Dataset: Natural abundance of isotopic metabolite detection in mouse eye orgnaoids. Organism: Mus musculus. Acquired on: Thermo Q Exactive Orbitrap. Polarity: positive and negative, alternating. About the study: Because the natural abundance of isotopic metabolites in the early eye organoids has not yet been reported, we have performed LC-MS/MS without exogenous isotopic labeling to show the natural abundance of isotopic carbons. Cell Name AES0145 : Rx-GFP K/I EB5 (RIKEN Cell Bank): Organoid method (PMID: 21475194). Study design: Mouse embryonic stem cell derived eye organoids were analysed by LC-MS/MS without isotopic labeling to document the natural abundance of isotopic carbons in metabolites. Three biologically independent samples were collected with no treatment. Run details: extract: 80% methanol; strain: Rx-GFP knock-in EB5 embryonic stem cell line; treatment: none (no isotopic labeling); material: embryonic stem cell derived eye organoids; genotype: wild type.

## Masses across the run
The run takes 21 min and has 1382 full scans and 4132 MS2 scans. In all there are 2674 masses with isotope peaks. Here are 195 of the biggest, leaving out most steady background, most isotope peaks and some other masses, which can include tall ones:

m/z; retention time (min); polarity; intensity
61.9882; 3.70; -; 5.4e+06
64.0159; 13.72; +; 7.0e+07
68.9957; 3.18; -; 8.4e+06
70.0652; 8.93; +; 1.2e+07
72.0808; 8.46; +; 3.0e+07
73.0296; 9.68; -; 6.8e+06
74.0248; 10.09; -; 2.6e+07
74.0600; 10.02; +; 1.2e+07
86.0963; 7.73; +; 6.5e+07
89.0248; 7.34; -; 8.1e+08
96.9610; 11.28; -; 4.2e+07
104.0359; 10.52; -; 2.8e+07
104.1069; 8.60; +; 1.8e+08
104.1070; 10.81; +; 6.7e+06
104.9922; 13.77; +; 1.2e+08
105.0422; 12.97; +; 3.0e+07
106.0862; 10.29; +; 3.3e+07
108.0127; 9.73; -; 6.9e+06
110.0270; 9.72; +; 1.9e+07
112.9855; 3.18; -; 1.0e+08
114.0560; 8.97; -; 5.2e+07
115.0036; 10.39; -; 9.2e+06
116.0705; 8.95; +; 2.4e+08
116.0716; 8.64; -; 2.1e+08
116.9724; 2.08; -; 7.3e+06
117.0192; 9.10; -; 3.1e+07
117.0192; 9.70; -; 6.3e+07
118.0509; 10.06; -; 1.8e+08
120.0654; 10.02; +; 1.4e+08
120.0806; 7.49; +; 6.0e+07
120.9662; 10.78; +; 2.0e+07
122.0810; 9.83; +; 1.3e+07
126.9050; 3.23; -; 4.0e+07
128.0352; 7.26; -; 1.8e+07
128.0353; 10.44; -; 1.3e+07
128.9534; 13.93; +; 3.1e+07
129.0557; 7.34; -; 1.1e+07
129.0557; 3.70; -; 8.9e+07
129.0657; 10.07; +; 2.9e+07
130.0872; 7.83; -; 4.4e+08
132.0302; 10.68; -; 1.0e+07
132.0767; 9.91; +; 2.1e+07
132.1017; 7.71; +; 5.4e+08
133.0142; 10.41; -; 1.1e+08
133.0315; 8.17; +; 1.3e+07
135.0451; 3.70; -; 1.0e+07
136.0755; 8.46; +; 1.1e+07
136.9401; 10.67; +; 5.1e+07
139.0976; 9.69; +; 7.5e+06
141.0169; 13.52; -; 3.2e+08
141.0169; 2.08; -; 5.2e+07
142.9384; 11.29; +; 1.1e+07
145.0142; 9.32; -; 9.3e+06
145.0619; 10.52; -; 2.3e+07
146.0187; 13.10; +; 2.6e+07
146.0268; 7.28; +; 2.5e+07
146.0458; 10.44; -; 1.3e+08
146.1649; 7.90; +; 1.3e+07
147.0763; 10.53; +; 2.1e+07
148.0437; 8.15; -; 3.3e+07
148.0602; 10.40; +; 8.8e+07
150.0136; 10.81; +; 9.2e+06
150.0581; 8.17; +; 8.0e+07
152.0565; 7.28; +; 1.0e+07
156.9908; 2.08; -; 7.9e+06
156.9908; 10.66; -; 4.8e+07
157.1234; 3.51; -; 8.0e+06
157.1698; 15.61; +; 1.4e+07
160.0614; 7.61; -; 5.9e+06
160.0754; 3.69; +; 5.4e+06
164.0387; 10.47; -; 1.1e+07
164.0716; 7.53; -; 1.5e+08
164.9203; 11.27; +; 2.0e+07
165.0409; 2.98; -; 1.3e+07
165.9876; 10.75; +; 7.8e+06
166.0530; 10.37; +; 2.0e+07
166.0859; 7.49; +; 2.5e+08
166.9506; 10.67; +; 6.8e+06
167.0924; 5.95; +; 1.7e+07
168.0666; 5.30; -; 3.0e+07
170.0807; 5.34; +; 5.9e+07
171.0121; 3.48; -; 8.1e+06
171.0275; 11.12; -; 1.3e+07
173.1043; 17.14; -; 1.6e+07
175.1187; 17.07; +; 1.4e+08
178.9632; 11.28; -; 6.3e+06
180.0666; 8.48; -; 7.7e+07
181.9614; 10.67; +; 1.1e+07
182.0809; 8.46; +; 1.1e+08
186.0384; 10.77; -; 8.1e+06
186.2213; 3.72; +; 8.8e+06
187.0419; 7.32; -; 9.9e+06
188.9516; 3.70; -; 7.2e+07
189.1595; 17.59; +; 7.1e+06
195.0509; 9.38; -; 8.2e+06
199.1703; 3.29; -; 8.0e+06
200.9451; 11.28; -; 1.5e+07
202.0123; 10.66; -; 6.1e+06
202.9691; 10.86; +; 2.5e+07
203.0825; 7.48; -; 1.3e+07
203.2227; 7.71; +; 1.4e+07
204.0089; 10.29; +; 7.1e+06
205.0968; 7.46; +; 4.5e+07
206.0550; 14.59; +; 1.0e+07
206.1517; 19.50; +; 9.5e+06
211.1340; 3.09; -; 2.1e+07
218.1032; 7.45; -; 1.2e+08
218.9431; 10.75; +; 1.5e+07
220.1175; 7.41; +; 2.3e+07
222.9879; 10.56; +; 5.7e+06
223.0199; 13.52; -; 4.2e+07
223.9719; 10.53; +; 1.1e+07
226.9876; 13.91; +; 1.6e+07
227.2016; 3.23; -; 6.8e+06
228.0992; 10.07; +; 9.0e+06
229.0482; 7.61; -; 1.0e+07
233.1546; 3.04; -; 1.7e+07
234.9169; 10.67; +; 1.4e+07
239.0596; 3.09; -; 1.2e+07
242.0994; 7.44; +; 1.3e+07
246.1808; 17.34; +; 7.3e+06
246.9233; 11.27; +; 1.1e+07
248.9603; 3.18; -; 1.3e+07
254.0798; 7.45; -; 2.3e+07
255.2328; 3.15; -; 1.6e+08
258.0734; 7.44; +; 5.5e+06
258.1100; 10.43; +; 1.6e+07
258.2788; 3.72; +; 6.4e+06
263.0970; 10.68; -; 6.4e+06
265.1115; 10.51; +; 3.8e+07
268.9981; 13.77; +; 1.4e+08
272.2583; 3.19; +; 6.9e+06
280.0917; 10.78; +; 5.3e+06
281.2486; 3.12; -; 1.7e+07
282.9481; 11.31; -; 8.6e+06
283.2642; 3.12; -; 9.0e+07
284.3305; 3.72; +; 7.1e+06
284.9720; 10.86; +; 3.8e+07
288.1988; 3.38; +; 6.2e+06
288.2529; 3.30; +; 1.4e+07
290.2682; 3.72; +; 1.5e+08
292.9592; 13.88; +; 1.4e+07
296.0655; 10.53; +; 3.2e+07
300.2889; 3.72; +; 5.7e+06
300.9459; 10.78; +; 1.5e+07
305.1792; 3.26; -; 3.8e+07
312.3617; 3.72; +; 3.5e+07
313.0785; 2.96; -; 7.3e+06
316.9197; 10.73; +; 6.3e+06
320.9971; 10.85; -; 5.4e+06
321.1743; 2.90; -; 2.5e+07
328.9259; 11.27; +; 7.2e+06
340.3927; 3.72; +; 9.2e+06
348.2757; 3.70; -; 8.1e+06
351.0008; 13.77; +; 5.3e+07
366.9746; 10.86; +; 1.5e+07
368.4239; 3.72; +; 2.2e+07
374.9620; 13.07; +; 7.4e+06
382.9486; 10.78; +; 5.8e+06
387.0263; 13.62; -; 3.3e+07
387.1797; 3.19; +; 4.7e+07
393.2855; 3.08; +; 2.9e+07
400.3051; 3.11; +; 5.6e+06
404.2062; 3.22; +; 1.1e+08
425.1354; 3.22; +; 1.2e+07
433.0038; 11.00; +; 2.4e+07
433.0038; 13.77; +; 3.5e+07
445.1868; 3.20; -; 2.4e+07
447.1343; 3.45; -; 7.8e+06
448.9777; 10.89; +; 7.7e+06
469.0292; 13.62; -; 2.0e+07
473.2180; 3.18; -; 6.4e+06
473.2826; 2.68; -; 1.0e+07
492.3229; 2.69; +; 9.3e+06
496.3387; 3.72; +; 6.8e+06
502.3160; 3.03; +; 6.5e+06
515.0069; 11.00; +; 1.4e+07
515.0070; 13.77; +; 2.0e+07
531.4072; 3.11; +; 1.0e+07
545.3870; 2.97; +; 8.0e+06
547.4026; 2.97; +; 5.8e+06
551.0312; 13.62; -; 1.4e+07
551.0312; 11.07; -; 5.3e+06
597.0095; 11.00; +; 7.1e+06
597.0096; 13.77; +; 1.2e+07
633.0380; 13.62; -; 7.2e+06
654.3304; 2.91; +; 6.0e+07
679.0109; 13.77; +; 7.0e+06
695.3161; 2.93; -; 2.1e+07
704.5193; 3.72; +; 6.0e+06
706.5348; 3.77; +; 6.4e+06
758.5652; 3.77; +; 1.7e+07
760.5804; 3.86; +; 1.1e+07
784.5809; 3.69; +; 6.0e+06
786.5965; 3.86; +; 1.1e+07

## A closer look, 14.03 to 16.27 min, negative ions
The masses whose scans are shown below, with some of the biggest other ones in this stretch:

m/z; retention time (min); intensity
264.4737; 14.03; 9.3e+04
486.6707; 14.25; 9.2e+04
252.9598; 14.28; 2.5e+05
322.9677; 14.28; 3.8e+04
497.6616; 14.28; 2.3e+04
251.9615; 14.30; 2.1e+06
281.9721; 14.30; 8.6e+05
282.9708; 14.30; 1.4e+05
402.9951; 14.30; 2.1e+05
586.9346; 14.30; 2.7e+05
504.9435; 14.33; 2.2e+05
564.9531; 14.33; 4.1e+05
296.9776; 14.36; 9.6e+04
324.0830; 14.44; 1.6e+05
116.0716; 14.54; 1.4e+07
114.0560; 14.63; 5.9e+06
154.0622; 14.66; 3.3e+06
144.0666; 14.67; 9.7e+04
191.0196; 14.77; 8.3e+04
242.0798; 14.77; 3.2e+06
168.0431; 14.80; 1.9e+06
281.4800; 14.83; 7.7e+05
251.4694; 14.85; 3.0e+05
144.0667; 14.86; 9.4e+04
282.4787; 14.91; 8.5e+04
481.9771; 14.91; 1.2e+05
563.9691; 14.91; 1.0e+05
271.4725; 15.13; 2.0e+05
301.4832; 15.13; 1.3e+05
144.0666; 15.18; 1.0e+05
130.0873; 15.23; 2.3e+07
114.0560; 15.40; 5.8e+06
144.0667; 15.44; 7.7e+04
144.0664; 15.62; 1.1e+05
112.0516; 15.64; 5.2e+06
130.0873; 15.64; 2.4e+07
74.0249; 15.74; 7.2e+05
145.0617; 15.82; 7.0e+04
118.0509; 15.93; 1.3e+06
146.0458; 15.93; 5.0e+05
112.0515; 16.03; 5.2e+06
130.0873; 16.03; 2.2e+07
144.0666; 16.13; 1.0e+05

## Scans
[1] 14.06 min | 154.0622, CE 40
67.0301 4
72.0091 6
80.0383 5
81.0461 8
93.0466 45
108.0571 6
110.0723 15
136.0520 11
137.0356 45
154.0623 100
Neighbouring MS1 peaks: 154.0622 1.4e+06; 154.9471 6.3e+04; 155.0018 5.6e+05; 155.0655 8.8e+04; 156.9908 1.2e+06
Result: histidine, C6H9N3O2, [M-H]-, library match (level 2). SMILES NC(Cc1cnc[nH]1)C(=O)O Regioisomers cannot be ruled out by MS2.
Assigned peaks:
- 154.0623 C6H8N3O2- (precursor)
- 137.0356 C6H5N2O2- (NH3 lost)
- 136.0520 C6H6N3O- (H2O lost)
- 110.0723 C5H8N3- (CO2 lost)
- 108.0571 C5H6N3- (CH2O2 lost)
- 93.0466 C5H5N2- (CH3NO2 lost)
- 81.0461 C4H5N2- (*Cc1cnc[nH]1)
- 80.0383 C4H4N2-•
- 72.0091 C2H2NO2- (C4H6N2 lost)
- 67.0301 C3H3N2- (C3H5NO2 lost)

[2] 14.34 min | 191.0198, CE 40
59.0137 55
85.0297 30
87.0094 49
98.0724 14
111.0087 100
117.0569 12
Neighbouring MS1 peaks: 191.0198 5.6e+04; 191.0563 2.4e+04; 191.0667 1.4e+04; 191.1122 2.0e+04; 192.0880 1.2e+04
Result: [M-H]- of C6H8O7; probably Citric acid, O=C(O)CC(O)(CC(=O)O)C(=O)O or a near isomer. The spectrum may be mixed.
Candidates for C6H8O7 [M-H]-, with the chance of each:
- Citric acid, O=C(O)CC(O)(CC(=O)O)C(=O)O (46%)
- other (54%)
Assigned peaks:
- 111.0087 C5H3O3- (CH4O4 lost)
- 87.0094 C3H3O3-
- 85.0297 C4H5O2-
- 59.0137 C2H3O2-

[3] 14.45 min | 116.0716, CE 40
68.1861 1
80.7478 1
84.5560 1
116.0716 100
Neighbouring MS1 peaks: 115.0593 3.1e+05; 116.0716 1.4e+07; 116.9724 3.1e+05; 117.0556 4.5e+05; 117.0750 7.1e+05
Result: The ion is C5H10NO2-. A better scan would help confirm this.

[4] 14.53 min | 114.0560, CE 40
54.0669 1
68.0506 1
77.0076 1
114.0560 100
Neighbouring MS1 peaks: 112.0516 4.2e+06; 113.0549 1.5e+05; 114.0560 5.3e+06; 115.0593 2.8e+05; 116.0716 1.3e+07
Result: The ion is C5H8NO2-.

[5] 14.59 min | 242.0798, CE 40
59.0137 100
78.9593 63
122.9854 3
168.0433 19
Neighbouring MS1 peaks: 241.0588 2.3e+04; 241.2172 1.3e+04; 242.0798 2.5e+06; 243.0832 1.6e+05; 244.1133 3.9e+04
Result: The ion is C7H17NO6P-.
Assigned peaks:
- 168.0433 C4H11NO4P- (C3H6O2 lost)
- 78.9593 O3P-
- 59.0137 C2H3O2-

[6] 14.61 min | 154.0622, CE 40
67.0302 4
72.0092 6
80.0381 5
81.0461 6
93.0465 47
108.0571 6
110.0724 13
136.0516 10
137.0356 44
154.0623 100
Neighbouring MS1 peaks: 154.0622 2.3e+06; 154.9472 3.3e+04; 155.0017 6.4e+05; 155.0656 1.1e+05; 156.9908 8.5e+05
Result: [M-H]-, C6H9N3O2, [nH]1cncc1CC(N)C(=O)O, histidine [level 2].
Assigned peaks:
- 154.0623 C6H8N3O2- (precursor)
- 137.0356 C6H5N2O2- (NH3 lost)
- 136.0516 C6H6N3O- (H2O lost)
- 110.0724 C5H8N3- (CO2 lost)
- 108.0571 C5H6N3- (CH2O2 lost)
- 93.0465 C5H5N2- (CH3NO2 lost)
- 81.0461 C4H5N2- (*Cc1cnc[nH]1)
- 80.0381 C4H4N2-•
- 72.0092 C2H2NO2- (C4H6N2 lost)
- 67.0302 C3H3N2- (C3H5NO2 lost)

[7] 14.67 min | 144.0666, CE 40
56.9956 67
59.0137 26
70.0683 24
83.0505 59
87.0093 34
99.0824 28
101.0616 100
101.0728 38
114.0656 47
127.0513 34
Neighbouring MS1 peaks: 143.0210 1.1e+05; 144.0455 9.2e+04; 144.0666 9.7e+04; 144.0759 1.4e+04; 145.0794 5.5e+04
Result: The ion is C6H10NO3-. Much of the strong signal is not assigned to this ion. The spectrum may be mixed.

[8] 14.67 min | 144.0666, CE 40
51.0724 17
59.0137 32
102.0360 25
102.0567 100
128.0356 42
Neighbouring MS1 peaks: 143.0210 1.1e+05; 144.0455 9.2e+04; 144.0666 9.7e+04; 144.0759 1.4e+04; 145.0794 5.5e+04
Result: C6H10NO3-; most likely C6H11NO3 as [M-H]-. No structure assigned.
Candidates for C6H11NO3 [M-H]-, with the chance of each:
- 2-acetamidobutanoic acid, CCC(NC(C)=O)C(=O)O (42%)
- 4-acetamidobutanoate, CC(=O)NCCCC(=O)O (10%)
- other (48%)
Assigned peaks:
- 128.0356 C5H6NO3- (CH4 lost)
- 102.0567 C4H8NO2- (C2H2O lost)
- 59.0137 C2H3O2- (C4H7NO lost)

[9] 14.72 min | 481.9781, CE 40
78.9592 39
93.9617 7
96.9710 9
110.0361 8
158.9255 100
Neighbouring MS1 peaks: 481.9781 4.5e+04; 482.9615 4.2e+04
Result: Ion formula probably C9H15N3O14P3-. Much of the strong signal is not assigned to this ion.

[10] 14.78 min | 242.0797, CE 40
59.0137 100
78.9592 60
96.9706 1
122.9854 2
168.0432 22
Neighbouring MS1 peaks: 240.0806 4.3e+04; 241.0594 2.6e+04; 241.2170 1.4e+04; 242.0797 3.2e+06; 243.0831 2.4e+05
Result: The ion is C7H17NO6P-.
Assigned peaks:
- 168.0432 C4H11NO4P- (C3H6O2 lost)
- 78.9592 O3P-
- 59.0137 C2H3O2-

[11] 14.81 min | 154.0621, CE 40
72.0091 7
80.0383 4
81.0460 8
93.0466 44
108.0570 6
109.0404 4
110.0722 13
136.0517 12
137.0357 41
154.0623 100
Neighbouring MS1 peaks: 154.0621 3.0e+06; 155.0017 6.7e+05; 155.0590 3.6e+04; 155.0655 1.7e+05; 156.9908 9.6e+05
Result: C6H9N3O2, seen as [M-H]-. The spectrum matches histidine, n1c[nH]c(CC(N)C(=O)O)c1 (MSI level 2).
Assigned peaks:
- 154.0623 C6H8N3O2- (precursor)
- 137.0357 C6H5N2O2- (NH3 lost)
- 136.0517 C6H6N3O- (H2O lost)
- 110.0722 C5H8N3- (CO2 lost)
- 109.0404 C5H5N2O- (CH3NO lost)
- 108.0570 C5H6N3- (CH2O2 lost)
- 93.0466 C5H5N2- (CH3NO2 lost)
- 81.0460 C4H5N2- (*Cc1cnc[nH]1)
- 80.0383 C4H4N2-•
- 72.0091 C2H2NO2- (C4H6N2 lost)

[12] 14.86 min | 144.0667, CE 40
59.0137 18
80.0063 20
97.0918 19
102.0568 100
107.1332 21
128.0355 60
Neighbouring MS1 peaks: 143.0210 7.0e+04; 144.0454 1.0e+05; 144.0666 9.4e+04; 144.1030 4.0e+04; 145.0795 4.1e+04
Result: The ion is C6H10NO3-. A better scan would help confirm this. The spectrum may be mixed.
Candidates for C6H11NO3 [M-H]-, with the chance of each:
- adipamic acid, NC(=O)CCCCC(=O)O (7%)
- carbamoyl pentanoate, CCCCC(=O)OC(N)=O (3%)
- other (90%)
Assigned peaks:
- 128.0355 C5H6NO3- (CH4 lost)
- 102.0568 C4H8NO2- (C2H2O lost)
- 59.0137 C2H3O2- (C4H7NO lost)

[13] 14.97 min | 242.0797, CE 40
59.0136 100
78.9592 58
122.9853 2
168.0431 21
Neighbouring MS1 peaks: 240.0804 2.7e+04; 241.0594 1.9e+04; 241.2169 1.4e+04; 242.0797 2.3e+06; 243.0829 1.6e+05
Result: The ion is C7H17NO6P-.
Assigned peaks:
- 168.0431 C4H11NO4P- (C3H6O2 lost)
- 78.9592 O3P-
- 59.0136 C2H3O2-

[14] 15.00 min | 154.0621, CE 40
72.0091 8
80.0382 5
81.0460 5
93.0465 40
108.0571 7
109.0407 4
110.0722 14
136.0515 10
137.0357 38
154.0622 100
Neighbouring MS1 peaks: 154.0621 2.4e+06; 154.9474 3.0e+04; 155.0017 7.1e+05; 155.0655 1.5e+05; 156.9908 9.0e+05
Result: Level 2: histidine | C6H9N3O2 | [M-H]- | NC(Cc1cnc[nH]1)C(=O)O.
Assigned peaks:
- 154.0622 C6H8N3O2- (precursor)
- 137.0357 C6H5N2O2- (NH3 lost)
- 136.0515 C6H6N3O- (H2O lost)
- 110.0722 C5H8N3- (CO2 lost)
- 109.0407 C5H5N2O- (CH3NO lost)
- 108.0571 C5H6N3- (CH2O2 lost)
- 93.0465 C5H5N2- (CH3NO2 lost)
- 81.0460 C4H5N2- (*Cc1cnc[nH]1)
- 80.0382 C4H4N2-•
- 72.0091 C2H2NO2- (C4H6N2 lost)

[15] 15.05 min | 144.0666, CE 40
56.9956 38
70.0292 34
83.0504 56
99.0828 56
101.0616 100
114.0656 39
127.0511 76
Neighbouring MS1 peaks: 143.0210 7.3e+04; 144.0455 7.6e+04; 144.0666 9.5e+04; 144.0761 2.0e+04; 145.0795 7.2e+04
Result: The ion is C6H10NO3-. Much of the strong signal is not assigned to this ion. The spectrum may be mixed.

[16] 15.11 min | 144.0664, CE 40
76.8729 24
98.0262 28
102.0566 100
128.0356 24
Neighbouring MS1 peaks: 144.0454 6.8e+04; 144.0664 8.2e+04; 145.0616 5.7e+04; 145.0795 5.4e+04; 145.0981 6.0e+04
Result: C6H10NO3-; most likely C6H11NO3 as [M-H]-. No structure assigned. Class: Carboxylic acids and derivatives.
Candidates for C6H11NO3 [M-H]-, with the chance of each:
- 4-acetamidobutanoate, CC(=O)NCCCC(=O)O (34%)
- 2-acetamidobutanoic acid, CCC(NC(C)=O)C(=O)O (19%)
- N-acetyl-2-methylalanine, CC(=O)NC(C)(C)C(=O)O (4%)
- other (43%)
Assigned peaks:
- 128.0356 C5H6NO3- (CH4 lost)
- 102.0566 C4H8NO2- (C2H2O lost)

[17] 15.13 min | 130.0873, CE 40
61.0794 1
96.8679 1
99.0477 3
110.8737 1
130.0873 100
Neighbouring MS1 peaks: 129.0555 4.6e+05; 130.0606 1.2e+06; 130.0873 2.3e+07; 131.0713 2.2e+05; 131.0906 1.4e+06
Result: The ion is C6H12NO2-.

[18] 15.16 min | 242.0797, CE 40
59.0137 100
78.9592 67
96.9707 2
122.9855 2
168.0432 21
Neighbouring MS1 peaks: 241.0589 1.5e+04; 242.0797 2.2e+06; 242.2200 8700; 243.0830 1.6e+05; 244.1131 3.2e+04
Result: The ion is C7H17NO6P-.
Assigned peaks:
- 168.0432 C4H11NO4P- (C3H6O2 lost)
- 78.9592 O3P-
- 59.0137 C2H3O2-

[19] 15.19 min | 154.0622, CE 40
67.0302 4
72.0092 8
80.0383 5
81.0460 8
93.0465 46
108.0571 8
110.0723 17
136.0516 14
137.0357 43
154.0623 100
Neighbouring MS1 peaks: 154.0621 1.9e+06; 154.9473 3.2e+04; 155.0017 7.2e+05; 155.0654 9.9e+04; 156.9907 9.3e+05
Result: [M-H]- of histidine (C6H9N3O2); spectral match. C(N)(Cc1cnc[nH]1)C(=O)O A positional isomer or stereoisomer could give the same spectrum.
Assigned peaks:
- 154.0623 C6H8N3O2- (precursor)
- 137.0357 C6H5N2O2- (NH3 lost)
- 136.0516 C6H6N3O- (H2O lost)
- 110.0723 C5H8N3- (CO2 lost)
- 108.0571 C5H6N3- (CH2O2 lost)
- 93.0465 C5H5N2- (CH3NO2 lost)
- 81.0460 C4H5N2- (*Cc1cnc[nH]1)
- 80.0383 C4H4N2-•
- 72.0092 C2H2NO2- (C4H6N2 lost)
- 67.0302 C3H3N2- (C3H5NO2 lost)

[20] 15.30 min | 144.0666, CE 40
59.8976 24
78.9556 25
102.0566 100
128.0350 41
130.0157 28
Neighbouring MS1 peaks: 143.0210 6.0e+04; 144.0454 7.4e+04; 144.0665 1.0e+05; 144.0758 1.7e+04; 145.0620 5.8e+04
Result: C6H10NO3-; most likely C6H11NO3 as [M-H]-. No structure assigned. The spectrum may be mixed.
Assigned peaks:
- 128.0350 C5H6NO3- (CH4 lost)
- 102.0566 C4H8NO2- (C2H2O lost)

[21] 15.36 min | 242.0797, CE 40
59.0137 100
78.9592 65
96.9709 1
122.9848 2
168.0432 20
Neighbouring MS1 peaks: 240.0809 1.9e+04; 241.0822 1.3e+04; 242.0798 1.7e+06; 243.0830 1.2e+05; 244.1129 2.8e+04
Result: The ion is C7H17NO6P-.
Assigned peaks:
- 168.0432 C4H11NO4P- (C3H6O2 lost)
- 78.9592 O3P-
- 59.0137 C2H3O2-

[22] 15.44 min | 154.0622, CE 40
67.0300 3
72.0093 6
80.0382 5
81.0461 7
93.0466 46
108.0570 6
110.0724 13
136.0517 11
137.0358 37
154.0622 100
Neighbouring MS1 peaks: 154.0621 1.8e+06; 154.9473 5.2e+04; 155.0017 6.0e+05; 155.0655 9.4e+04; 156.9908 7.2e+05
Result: Level 2: histidine | C6H9N3O2 | [M-H]- | NC(Cc1cnc[nH]1)C(=O)O.
Assigned peaks:
- 154.0622 C6H8N3O2- (precursor)
- 137.0358 C6H5N2O2- (NH3 lost)
- 136.0517 C6H6N3O- (H2O lost)
- 110.0724 C5H8N3- (CO2 lost)
- 108.0570 C5H6N3- (CH2O2 lost)
- 93.0466 C5H5N2- (CH3NO2 lost)
- 81.0461 C4H5N2- (*Cc1cnc[nH]1)
- 80.0382 C4H4N2-•
- 72.0093 C2H2NO2- (C4H6N2 lost)
- 67.0300 C3H3N2- (C3H5NO2 lost)

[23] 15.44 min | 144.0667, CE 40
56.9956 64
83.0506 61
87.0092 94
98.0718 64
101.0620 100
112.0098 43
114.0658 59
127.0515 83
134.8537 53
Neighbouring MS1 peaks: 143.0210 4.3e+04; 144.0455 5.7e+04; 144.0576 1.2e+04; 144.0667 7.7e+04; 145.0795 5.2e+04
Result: The ion is C6H10NO3-. Much of the strong signal is not assigned to this ion. The spectrum may be mixed.

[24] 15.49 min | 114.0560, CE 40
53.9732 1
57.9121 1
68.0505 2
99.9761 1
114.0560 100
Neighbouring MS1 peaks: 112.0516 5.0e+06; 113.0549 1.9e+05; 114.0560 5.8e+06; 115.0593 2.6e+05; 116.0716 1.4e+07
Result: The ion is C5H8NO2-.

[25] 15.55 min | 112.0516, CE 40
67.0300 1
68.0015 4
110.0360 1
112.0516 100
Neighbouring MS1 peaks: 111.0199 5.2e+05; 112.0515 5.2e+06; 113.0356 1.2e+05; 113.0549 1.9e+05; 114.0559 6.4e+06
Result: C4H6N3O-; most likely C4H7N3O as [M-H]-. No structure assigned.
Assigned peaks:
- 112.0516 C4H6N3O- (precursor)
- 68.0015 C2N2O-•
- 67.0300 C3H3N2- (CH3NO lost)

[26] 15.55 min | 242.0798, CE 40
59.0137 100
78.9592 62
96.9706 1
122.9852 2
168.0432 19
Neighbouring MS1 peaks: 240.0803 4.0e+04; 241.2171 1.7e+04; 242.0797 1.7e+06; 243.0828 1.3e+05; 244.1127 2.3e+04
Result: The ion is C7H17NO6P-.
Assigned peaks:
- 168.0432 C4H11NO4P- (C3H6O2 lost)
- 78.9592 O3P-
- 59.0137 C2H3O2-

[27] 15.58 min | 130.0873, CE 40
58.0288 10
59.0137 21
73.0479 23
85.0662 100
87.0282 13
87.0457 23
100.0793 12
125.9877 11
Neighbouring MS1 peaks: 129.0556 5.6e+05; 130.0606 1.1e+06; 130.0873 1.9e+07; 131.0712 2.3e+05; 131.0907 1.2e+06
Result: The ion is C6H12NO2-.
Assigned peaks:
- 87.0457 C4H7O2- (C2H5N lost)
- 85.0662 C5H9O- (CH3NO lost)
- 59.0137 C2H3O2- (C4H9N lost)

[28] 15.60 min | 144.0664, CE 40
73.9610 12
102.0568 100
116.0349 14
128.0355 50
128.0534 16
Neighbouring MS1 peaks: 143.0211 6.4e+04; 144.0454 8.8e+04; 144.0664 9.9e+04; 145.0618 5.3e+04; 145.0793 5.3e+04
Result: The ion is C6H10NO3-. A better scan would help confirm this. The spectrum may be mixed.
Candidates for C6H11NO3 [M-H]-, with the chance of each:
- adipamic acid, NC(=O)CCCCC(=O)O (7%)
- carbamoyl pentanoate, CCCCC(=O)OC(N)=O (3%)
- other (90%)
Assigned peaks:
- 128.0355 C5H6NO3- (CH4 lost)
- 116.0349 C4H6NO3- (C2H4 lost)
- 102.0568 C4H8NO2- (C2H2O lost)

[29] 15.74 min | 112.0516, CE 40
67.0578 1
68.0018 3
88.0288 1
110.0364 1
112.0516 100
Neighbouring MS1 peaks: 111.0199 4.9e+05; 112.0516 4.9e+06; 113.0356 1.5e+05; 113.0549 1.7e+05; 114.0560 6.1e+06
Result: C4H6N3O-; most likely C4H7N3O as [M-H]-. No structure assigned.
Assigned peaks:
- 112.0516 C4H6N3O- (precursor)
- 68.0018 C2N2O-•

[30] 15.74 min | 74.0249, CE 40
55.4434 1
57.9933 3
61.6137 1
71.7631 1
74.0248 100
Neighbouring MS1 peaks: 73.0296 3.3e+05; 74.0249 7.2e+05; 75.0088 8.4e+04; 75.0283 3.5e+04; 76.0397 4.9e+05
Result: The ion is C2H4NO2-. Possibly formed in the source.

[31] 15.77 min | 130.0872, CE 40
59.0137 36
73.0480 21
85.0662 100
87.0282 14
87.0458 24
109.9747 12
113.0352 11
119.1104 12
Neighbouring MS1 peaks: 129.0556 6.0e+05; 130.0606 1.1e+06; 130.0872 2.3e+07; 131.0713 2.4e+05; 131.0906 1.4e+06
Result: The ion is C6H12NO2-.
Assigned peaks:
- 87.0458 C4H7O2- (C2H5N lost)
- 85.0662 C5H9O- (CH3NO lost)
- 59.0137 C2H3O2- (C4H9N lost)

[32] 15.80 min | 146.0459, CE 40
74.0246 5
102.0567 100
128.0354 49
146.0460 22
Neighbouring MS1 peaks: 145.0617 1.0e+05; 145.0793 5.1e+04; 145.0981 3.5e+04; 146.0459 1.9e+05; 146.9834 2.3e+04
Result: glutamic acid, NC(CCC(=O)O)C(=O)O; C5H9NO4, [M-H]-. No standard was run.
Candidates for C5H9NO4 [M-H]-, with the chance of each:
- glutamic acid, NC(CCC(=O)O)C(=O)O (95%)
- other (5%)
Assigned peaks:
- 146.0460 C5H8NO4- (precursor)
- 128.0354 C5H6NO3- (H2O lost)
- 102.0567 C4H8NO2- (CO2 lost)
- 74.0246 C2H4NO2- glycinate

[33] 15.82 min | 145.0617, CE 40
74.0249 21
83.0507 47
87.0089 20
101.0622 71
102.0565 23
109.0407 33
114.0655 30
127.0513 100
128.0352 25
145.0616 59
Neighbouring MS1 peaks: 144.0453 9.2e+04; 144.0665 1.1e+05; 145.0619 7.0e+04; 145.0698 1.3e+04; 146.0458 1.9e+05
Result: [M-H]- of C5H10N2O3; probably Glutamine, NC(=O)CCC(N)C(=O)O or a near isomer. The spectrum may be mixed.
Candidates for C5H10N2O3 [M-H]-, with the chance of each:
- Glutamine, NC(=O)CCC(N)C(=O)O (40%)
- other (60%)
Assigned peaks:
- 145.0616 C5H9N2O3- (precursor)
- 128.0352 C5H6NO3- (NH3 lost)
- 127.0513 C5H7N2O2- (H2O lost)
- 109.0407 C5H5N2O- (2 H2O lost)
- 102.0565 C4H8NO2- (HNCO lost)
- 87.0089 C3H3O3- (C2H6N2 lost)
- 74.0249 C2H4NO2- (C3H5NO lost)

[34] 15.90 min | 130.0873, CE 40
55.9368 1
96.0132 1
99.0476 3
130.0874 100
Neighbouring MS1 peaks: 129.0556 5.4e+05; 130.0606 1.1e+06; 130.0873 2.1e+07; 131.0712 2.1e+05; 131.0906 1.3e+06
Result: The ion is C6H12NO2-.

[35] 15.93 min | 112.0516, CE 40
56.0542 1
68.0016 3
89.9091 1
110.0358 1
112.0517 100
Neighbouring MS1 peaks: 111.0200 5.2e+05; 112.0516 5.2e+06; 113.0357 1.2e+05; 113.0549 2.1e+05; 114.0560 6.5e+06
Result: C4H6N3O-; most likely C4H7N3O as [M-H]-. No structure assigned.
Assigned peaks:
- 112.0517 C4H6N3O- (precursor)
- 68.0016 C2N2O-•

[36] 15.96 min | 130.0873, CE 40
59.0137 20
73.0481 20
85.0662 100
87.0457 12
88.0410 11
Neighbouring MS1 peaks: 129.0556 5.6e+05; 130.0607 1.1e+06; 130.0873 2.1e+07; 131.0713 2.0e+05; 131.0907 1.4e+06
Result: The ion is C6H12NO2-.
Assigned peaks:
- 88.0410 C3H6NO2- (C3H6 lost)
- 87.0457 C4H7O2- (C2H5N lost)
- 85.0662 C5H9O- (CH3NO lost)
- 59.0137 C2H3O2- (C4H9N lost)

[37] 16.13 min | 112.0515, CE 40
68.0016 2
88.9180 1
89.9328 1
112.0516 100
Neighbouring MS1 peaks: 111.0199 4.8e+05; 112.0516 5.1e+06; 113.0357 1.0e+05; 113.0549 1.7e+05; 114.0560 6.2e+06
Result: C4H6N3O-; most likely C4H7N3O as [M-H]-. No structure assigned.
Assigned peaks:
- 112.0516 C4H6N3O- (precursor)
- 68.0016 C2N2O-•

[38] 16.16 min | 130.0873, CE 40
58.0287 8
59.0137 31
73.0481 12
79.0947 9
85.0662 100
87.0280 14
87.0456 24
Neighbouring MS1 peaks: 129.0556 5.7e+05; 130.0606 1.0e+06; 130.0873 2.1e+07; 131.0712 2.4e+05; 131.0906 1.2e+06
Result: The ion is C6H12NO2-.
Assigned peaks:
- 87.0456 C4H7O2- (C2H5N lost)
- 85.0662 C5H9O- (CH3NO lost)
- 59.0137 C2H3O2- (C4H9N lost)

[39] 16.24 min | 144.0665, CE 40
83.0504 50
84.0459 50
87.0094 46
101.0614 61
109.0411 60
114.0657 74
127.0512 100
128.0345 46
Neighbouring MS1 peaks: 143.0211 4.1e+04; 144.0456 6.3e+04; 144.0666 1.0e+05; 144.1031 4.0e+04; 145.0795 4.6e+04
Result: The ion is C6H10NO3-. The spectrum may be mixed.
Assigned peaks:
- 128.0345 C5H6NO3- (CH4 lost)
- 101.0614 C5H9O2- (HNCO lost)
- 87.0094 C3H3O3- (C3H7N lost)
- 84.0459 C4H6NO- (C2H4O2 lost)
- 83.0504 C5H7O- (CH3NO2 lost)

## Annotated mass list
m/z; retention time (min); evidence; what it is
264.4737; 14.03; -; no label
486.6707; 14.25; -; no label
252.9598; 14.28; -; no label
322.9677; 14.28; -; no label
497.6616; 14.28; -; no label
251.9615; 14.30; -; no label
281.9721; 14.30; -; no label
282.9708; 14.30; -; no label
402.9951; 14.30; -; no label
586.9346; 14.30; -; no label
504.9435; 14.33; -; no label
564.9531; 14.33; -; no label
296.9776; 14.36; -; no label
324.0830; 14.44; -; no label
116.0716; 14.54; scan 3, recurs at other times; probably C5H10NO2- (perhaps background, or a peak's tail)
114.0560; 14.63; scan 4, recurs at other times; probably C5H8NO2- (perhaps background, or a peak's tail)
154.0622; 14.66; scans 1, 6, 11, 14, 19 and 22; putatively histidine, C6H9N3O2 [M-H]-
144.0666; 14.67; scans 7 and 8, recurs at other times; probably C6H11NO3 [M-H]- (perhaps background, or a peak's tail)
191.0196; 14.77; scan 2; likely Citric acid or an isomer, C6H8O7 [M-H]- (the spectrum may be mixed)
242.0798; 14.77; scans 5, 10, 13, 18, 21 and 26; C7H17NO6P-
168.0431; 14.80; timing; probably an in-source fragment of the molecule that gives 242.0798 (C7H17NO6P-)
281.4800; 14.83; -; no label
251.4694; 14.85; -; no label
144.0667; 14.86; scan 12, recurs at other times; probably C6H10NO3- (the spectrum may be mixed) (perhaps background, or a peak's tail)
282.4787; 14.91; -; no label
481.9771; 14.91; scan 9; tentatively C9H15N3O14P3- (the spectrum may be mixed)
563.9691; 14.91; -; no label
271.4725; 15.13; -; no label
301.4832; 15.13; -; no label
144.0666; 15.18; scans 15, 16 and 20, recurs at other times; probably C6H11NO3 [M-H]- (perhaps background, or a peak's tail)
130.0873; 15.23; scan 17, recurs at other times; probably C6H12NO2- (perhaps background, or a peak's tail)
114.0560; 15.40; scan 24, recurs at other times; probably C5H8NO2- (perhaps background, or a peak's tail)
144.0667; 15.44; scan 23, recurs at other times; probably C6H10NO3- (the spectrum may be mixed) (perhaps background, or a peak's tail)
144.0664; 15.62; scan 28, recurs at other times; probably C6H10NO3- (the spectrum may be mixed) (perhaps background, or a peak's tail)
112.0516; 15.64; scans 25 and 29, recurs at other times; probably C4H7N3O [M-H]- (perhaps background, or a peak's tail)
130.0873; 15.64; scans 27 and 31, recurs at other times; C6H12NO2- (perhaps background, or a peak's tail)
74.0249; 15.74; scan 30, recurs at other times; probably C2H4NO2- (perhaps background, or a peak's tail)
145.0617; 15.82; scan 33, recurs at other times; likely Glutamine or an isomer, C5H10N2O3 [M-H]- (the spectrum may be mixed) (perhaps background, or a peak's tail)
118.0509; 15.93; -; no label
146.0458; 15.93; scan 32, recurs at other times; glutamic acid, C5H9NO4 [M-H]- (perhaps background, or a peak's tail)
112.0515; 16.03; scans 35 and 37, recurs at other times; probably C4H7N3O [M-H]- (perhaps background, or a peak's tail)
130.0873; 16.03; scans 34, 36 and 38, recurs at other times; probably C6H12NO2- (perhaps background, or a peak's tail)
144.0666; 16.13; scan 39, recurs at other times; C6H10NO3- (the spectrum may be mixed) (perhaps background, or a peak's tail)